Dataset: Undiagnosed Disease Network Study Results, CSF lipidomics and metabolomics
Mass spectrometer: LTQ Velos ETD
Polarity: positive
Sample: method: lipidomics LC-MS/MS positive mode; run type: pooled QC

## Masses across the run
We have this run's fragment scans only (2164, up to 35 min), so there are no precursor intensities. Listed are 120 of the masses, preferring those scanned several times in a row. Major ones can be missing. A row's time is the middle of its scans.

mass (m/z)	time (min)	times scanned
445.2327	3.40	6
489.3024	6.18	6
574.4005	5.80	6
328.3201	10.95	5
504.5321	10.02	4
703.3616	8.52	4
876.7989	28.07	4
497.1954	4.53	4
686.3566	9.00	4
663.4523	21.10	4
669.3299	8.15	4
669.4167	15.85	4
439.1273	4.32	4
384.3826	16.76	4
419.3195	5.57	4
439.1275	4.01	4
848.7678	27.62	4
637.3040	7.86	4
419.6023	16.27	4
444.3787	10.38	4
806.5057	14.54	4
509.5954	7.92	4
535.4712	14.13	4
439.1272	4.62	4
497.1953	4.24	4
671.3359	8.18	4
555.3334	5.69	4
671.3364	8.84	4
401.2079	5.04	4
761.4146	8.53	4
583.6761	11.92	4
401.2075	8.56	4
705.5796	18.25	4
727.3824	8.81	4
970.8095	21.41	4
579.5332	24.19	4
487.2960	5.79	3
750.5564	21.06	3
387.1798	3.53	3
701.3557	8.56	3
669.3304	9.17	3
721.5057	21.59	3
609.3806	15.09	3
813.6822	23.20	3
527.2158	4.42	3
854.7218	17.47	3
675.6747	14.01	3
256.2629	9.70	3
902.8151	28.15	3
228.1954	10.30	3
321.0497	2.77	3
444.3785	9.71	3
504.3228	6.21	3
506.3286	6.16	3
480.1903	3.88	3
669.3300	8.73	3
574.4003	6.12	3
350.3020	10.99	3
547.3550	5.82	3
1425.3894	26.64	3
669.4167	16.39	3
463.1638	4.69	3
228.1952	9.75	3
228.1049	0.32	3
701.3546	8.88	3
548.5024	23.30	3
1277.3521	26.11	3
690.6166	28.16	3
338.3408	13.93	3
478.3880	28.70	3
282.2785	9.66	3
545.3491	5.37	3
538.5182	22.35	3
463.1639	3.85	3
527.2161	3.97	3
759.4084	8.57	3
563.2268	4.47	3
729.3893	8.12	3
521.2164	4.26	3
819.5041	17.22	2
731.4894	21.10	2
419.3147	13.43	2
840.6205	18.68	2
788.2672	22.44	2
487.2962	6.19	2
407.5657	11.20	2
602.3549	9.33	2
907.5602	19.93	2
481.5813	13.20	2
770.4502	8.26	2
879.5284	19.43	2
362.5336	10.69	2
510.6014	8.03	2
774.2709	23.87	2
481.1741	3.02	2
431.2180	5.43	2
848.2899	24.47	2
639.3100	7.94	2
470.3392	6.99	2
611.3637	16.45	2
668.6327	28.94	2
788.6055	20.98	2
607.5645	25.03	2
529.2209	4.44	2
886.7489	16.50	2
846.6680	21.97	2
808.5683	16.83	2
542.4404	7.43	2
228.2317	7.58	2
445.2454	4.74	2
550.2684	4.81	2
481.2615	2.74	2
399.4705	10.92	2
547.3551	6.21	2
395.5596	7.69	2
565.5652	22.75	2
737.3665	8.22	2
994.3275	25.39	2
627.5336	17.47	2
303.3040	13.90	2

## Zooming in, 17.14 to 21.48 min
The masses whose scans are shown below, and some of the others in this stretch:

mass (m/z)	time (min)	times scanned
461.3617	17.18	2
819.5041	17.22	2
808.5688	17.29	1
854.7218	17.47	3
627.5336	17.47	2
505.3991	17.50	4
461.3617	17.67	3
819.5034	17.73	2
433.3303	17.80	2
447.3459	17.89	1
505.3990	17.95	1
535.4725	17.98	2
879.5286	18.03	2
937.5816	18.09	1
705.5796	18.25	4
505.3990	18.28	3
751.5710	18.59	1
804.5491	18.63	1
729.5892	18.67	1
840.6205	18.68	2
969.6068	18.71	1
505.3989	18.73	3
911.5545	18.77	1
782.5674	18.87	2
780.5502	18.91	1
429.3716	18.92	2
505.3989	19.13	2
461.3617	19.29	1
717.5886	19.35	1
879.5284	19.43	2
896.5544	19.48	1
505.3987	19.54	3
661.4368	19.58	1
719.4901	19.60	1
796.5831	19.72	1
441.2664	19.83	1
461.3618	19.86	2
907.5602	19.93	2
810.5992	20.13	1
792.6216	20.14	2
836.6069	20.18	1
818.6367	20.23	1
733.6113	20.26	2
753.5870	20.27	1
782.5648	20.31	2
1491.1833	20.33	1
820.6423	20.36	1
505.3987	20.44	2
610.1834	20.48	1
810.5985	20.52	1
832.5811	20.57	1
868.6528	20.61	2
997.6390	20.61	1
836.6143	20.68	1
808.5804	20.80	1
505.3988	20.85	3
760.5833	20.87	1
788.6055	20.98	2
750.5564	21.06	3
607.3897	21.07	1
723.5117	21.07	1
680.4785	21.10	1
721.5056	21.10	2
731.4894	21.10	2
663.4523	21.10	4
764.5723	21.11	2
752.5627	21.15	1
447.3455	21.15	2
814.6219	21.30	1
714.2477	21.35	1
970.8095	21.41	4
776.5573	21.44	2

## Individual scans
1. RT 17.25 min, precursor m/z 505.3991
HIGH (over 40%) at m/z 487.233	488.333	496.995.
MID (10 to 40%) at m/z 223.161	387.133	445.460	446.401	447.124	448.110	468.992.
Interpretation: Tentative composition C30H53N2O4+. A better scan would help confirm this. Much of the strong signal is not assigned to this ion.

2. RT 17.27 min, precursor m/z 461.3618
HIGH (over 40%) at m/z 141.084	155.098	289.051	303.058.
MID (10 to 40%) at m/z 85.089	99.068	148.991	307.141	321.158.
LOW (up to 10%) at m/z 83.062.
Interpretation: Tentative composition C29H49O4+. A better scan would help confirm this. Much of the strong signal is not assigned to this ion.

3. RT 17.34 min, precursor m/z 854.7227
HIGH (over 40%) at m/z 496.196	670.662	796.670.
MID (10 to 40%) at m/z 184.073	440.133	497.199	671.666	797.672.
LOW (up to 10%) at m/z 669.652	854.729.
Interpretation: Tentative composition C54H96NO6+. A better scan would help confirm this.

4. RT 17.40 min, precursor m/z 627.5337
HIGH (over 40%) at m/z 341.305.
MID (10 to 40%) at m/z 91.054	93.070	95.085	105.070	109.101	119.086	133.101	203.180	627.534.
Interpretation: Tentative composition C41H71O4+.
Peaks: 627.534 C41H71O4+ precursor; 341.305 C21H41O3+; 203.180 C15H23+; 133.101 C10H13+; 119.086 C9H11+; 109.101 C8H13+; 105.070 C8H9+; 95.085 C7H11+; 93.070 C7H9+; 91.054 C7H7+

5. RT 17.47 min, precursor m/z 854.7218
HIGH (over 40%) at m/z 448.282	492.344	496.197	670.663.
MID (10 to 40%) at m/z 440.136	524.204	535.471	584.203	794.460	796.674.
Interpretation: Tentative composition C54H96NO6+.
Peaks: 670.663 C46H86O2+•; 535.471 C34H63O4+; 492.344 C29H48O6+•; 448.282 C26H40O6+•

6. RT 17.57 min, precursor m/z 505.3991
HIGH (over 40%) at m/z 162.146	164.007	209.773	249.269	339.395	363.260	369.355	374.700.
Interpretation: Tentative composition C30H53N2O4+. A better scan would help confirm this.

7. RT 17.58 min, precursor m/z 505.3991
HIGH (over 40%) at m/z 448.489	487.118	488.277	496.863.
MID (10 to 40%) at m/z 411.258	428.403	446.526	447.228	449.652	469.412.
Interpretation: Tentative composition C30H53N2O4+. A better scan would help confirm this.

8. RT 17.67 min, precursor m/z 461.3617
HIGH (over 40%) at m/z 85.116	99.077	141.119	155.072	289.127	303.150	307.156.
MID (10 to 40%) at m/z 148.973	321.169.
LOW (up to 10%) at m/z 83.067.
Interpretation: Ion formula C29H49O4+; adduct and structure open. A better scan would help confirm this. Much of the strong signal is not assigned to this ion.

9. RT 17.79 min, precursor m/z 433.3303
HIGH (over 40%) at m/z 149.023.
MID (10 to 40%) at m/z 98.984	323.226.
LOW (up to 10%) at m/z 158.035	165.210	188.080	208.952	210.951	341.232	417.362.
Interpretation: Tentative composition C27H45O4+.
Ranked candidates for C27H44O4 [M+H]+: 2-O-decyl 1-O-nonyl benzene-1,2-dicarboxylate, CCCCCCCCCCOC(=O)c1ccccc1C(=O)OCCCCCCCCC, p=0.16; other, p=0.84
Peaks: 149.023 C8H5O3+

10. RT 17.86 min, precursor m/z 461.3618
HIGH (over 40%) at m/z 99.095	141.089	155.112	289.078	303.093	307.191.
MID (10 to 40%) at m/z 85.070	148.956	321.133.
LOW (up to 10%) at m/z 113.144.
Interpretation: Tentative composition C29H49O4+. A better scan would help confirm this. Much of the strong signal is not assigned to this ion.

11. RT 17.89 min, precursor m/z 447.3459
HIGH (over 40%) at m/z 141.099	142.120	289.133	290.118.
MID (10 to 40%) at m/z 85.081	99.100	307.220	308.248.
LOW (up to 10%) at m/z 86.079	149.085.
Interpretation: Tentative composition C28H47O4+. A better scan would help confirm this. Much of the strong signal is not assigned to this ion.

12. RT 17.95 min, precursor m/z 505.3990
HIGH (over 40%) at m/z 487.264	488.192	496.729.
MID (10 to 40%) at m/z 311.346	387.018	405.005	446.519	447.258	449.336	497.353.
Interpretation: Tentative composition C30H53N2O4+. A better scan would help confirm this. Much of the strong signal is not assigned to this ion.

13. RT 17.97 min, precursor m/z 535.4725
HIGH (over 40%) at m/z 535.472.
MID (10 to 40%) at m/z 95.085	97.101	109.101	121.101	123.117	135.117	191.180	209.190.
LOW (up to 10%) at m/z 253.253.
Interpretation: Tentative composition C34H63O4+.
Peaks: 535.472 C34H63O4+ precursor; 253.253 C17H33O+; 209.190 C14H25O+; 191.180 C14H23+; 135.117 C10H15+; 123.117 C9H15+; 121.101 C9H13+; 109.101 C8H13+; 97.101 C7H13+; 95.085 C7H11+

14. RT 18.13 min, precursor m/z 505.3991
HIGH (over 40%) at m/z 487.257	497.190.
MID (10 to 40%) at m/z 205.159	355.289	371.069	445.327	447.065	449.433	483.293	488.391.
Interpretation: Tentative composition C30H53N2O4+. A better scan would help confirm this. Much of the strong signal is not assigned to this ion.

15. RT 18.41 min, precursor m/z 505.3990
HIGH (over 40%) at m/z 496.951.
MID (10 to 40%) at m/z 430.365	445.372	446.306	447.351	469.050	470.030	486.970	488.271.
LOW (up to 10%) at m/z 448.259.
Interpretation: Tentative composition C30H53N2O4+. A better scan would help confirm this. Much of the strong signal is not assigned to this ion.

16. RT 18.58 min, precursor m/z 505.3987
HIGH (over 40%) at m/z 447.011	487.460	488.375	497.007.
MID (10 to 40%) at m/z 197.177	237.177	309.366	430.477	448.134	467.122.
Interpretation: Tentative composition C30H53N2O4+.

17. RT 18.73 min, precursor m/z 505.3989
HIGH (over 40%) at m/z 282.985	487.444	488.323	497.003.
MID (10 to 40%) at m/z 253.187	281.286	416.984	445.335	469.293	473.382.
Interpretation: Tentative composition C30H53N2O4+. A better scan would help confirm this. Much of the strong signal is not assigned to this ion.

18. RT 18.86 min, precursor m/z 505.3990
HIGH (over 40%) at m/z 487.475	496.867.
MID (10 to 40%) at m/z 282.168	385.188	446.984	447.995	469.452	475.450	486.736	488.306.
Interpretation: Likely siloxane background ion. A better scan would help confirm this.

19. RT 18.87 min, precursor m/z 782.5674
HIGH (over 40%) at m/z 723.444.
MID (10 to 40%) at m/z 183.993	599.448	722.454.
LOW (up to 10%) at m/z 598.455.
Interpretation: Tentative composition C44H81NO8P+. Much of the strong signal is not assigned to this ion.

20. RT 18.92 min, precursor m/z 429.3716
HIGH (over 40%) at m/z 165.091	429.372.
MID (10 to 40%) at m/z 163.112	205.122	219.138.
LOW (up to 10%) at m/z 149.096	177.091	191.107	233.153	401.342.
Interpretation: Ion formula C29H49O2+; adduct and structure open. Likely class: Prenol lipids.
Peaks: 429.372 C29H49O2+ precursor; 401.342 C27H45O2+ (loss of C2H4); 233.153 C15H21O2+ (loss of C14H28); 219.138 C14H19O2+; 205.122 C13H17O2+; 191.107 C12H15O2+; 177.091 C11H13O2+; 165.091 C10H13O2+; 163.112 C11H15O+; 149.096 C10H13O+

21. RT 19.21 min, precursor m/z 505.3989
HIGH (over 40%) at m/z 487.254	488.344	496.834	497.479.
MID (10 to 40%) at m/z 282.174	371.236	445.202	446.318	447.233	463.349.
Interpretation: Tentative composition C30H53N2O4+. A better scan would help confirm this. Much of the strong signal is not assigned to this ion.

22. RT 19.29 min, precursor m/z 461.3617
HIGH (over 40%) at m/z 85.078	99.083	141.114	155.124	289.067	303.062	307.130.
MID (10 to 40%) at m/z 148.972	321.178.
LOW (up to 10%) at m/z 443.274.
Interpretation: Ion formula C29H49O4+; adduct and structure open. A better scan would help confirm this. Much of the strong signal is not assigned to this ion.

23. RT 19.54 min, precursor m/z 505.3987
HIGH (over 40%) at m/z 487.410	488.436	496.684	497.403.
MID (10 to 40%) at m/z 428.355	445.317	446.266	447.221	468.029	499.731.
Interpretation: Tentative composition C30H53N2O4+. A better scan would help confirm this. Much of the strong signal is not assigned to this ion.

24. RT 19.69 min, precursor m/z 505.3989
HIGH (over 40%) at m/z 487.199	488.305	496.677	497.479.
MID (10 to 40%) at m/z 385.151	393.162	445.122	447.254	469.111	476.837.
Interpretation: Tentative composition C30H53N2O4+. A better scan would help confirm this. Much of the strong signal is not assigned to this ion.

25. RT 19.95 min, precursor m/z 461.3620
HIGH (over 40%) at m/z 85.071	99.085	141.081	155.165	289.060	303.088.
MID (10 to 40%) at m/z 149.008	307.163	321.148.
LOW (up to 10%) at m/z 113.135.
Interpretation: Ion formula C29H49O4+; adduct and structure open. A better scan would help confirm this. Much of the strong signal is not assigned to this ion.

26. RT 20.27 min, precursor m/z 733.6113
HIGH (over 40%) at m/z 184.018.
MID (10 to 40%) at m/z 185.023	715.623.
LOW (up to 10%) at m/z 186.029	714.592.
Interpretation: Tentative composition C42H86O7P+. A better scan would help confirm this. Much of the strong signal is not assigned to this ion.

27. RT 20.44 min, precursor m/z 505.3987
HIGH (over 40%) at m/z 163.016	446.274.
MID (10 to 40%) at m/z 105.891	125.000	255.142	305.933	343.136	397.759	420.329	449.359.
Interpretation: Tentative composition C30H53N2O4+. A better scan would help confirm this.

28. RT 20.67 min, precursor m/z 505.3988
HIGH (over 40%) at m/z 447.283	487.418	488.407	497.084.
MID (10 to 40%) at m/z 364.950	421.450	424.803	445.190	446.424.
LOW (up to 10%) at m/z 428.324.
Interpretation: Tentative composition C30H53N2O4+. A better scan would help confirm this. Much of the strong signal is not assigned to this ion.

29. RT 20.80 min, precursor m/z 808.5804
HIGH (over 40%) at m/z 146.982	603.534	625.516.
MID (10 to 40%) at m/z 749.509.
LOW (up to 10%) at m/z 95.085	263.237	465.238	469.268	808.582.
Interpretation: Tentative composition C44H84NNaO8P+. Likely class: Glycerophospholipids.
Peaks: 808.582 C44H84NNaO8P+ precursor; 749.509 C41H75NaO8P+ (loss of C3H9N); 603.534 C39H71O4+; 465.238 C23H39NaO6P+; 146.982 C2H5NaO4P+

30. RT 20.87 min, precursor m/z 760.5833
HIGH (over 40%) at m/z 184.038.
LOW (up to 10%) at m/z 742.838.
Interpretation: Ion formula C42H83NO8P+; adduct and structure open. A better scan would help confirm this.

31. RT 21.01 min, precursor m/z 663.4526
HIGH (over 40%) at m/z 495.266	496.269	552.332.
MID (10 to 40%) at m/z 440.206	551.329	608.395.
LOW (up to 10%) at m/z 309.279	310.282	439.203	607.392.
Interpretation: [M+H]+ of C42H63O4P; best candidate, uncertain: Tris(2,4-di-tert-butylphenyl)phosphate, CC(C)(C)c1ccc(OP(=O)(Oc2ccc(C(C)(C)C)cc2C(C)(C)C)Oc2ccc(C(C)(C)C)cc2C(C)(C)C)c(C(C)(C)C)c1.

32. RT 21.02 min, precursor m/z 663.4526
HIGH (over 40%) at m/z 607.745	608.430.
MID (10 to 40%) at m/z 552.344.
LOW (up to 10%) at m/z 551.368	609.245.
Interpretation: Tentative composition C42H64O4P+. A better scan would help confirm this.

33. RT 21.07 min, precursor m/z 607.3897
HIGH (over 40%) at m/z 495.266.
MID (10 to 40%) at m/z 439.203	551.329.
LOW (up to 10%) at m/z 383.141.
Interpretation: Likely formula C38H55O4P ([M+H]+, ion C38H56O4P+). Likely class: Organic phosphoric acids and derivatives.
Ranked candidates for C38H55O4P [M+H]+: CC(C)(C)c1ccc(OP(=O)(Oc2ccc(C(C)(C)C)cc2C(C)(C)C)Oc2ccc(C(C)(C)C)cc2C(C)(C)C)cc1 (in silico), p=0.16; (2-tert-butylphenyl) bis(2,4-ditert-butylphenyl) phosphate, CC(C)(C)c1ccc(OP(=O)(Oc2ccccc2C(C)(C)C)Oc2ccc(C(C)(C)C)cc2C(C)(C)C)c(C(C)(C)C)c1, p=0.04; other, p=0.80
Peaks: 551.329 C34H48O4P+ (loss of C4H8); 495.266 C30H40O4P+ (loss of C8H16); 439.203 C26H32O4P+ (loss of C12H24)

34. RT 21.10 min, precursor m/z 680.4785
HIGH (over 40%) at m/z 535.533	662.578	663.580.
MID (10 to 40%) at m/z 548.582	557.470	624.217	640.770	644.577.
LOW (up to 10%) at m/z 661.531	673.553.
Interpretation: Tentative composition C42H67NO4P+. This ion alone may not settle the call.

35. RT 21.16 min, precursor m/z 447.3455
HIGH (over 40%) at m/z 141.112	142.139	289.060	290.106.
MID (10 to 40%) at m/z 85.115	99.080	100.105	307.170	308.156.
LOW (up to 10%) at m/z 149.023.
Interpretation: Tentative composition C28H47O4+. Much of the strong signal is not assigned to this ion.

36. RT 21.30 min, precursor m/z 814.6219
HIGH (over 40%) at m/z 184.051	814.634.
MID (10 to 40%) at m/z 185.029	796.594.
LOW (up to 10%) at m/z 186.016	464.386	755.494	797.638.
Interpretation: Tentative composition C46H87NO8P+. What was isolated is the M+2 isotope of that ion.

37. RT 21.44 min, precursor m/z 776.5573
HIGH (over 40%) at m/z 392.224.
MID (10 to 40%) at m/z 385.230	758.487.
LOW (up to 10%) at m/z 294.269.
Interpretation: Ion formula C45H79NO7P+; adduct and structure open. A better scan would help confirm this.

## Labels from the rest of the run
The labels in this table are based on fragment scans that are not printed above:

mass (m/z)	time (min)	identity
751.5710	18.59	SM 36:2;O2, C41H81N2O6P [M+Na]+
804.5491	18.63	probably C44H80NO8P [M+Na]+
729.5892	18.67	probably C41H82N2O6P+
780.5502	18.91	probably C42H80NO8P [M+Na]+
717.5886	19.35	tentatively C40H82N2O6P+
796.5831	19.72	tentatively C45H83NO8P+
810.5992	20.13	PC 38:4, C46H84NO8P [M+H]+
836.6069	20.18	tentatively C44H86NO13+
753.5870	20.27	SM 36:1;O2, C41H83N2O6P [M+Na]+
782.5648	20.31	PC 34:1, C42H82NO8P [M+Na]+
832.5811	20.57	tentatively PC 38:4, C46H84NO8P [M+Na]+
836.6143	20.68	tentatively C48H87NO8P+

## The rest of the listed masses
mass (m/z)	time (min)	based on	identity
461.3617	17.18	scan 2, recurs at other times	tentatively C29H49O4+ (the spectrum may be mixed) (perhaps background, or a peak's tail)
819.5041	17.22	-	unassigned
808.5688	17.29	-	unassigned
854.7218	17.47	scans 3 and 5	tentatively C54H96NO6+
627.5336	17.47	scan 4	tentatively C41H71O4+
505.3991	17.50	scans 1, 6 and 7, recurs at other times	tentatively C30H53N2O4+ (the spectrum may be mixed) (perhaps background, or a peak's tail)
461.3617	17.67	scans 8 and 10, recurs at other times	probably C29H49O4+ (the spectrum may be mixed) (perhaps background, or a peak's tail)
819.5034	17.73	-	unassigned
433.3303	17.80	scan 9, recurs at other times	tentatively C27H45O4+ (perhaps background, or a peak's tail)
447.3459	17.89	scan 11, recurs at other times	tentatively C28H47O4+ (the spectrum may be mixed) (perhaps background, or a peak's tail)
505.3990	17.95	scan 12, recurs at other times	tentatively C30H53N2O4+ (the spectrum may be mixed) (perhaps background, or a peak's tail)
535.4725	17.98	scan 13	tentatively C34H63O4+
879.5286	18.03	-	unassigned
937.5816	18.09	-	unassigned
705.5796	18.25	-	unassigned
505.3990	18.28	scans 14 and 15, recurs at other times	tentatively C30H53N2O4+ (the spectrum may be mixed) (perhaps background, or a peak's tail)
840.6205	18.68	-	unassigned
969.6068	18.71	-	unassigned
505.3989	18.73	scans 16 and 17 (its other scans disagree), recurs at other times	tentatively C30H53N2O4+ (perhaps background, or a peak's tail)
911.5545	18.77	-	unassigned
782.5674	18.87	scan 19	tentatively C44H81NO8P+ (the spectrum may be mixed)
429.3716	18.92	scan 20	C29H49O2+
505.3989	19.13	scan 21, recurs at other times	tentatively C30H53N2O4+ (the spectrum may be mixed) (perhaps background, or a peak's tail)
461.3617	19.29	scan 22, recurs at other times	probably C29H49O4+ (the spectrum may be mixed) (perhaps background, or a peak's tail)
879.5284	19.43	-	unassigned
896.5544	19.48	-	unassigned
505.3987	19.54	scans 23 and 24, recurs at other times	tentatively C30H53N2O4+ (the spectrum may be mixed) (perhaps background, or a peak's tail)
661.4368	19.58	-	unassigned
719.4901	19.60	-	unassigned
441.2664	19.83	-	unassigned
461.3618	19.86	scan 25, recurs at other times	probably C29H49O4+ (the spectrum may be mixed) (perhaps background, or a peak's tail)
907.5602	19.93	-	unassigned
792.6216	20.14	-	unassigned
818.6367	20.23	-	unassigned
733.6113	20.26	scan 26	tentatively C42H86O7P+ (the spectrum may be mixed)
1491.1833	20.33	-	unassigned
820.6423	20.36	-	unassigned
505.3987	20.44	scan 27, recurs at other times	tentatively C30H53N2O4+ (perhaps background, or a peak's tail)
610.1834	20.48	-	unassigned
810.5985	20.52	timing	probably [M+H]+ of the molecule that gives 832.5811 (tentatively PC 38:4)
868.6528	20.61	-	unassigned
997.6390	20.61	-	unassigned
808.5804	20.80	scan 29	tentatively C44H84NNaO8P+
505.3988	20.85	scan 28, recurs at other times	tentatively C30H53N2O4+ (the spectrum may be mixed) (perhaps background, or a peak's tail)
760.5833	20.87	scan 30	probably C42H83NO8P+
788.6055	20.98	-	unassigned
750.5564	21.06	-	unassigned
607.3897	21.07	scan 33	probably C38H55O4P [M+H]+
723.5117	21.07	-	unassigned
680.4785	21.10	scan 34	tentatively C42H67NO4P+
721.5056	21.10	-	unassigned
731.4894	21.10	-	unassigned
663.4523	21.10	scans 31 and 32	tentatively Tris(2,4-di-tert-butylphenyl)phosphate, C42H63O4P [M+H]+, usually a lab contaminant
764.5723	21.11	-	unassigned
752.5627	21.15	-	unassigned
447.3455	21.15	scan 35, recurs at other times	tentatively C28H47O4+ (the spectrum may be mixed) (perhaps background, or a peak's tail)
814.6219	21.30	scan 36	perhaps an isotope peak of C46H87NO8P+
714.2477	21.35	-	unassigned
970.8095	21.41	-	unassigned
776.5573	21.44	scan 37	probably C45H79NO7P+

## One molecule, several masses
- At 20.57 min, 2 masses probably come from one molecule, tentatively PC 38:4 (C46H84NO8P): 832.5811 [M+Na]+ and 810.5985 [M+H]+.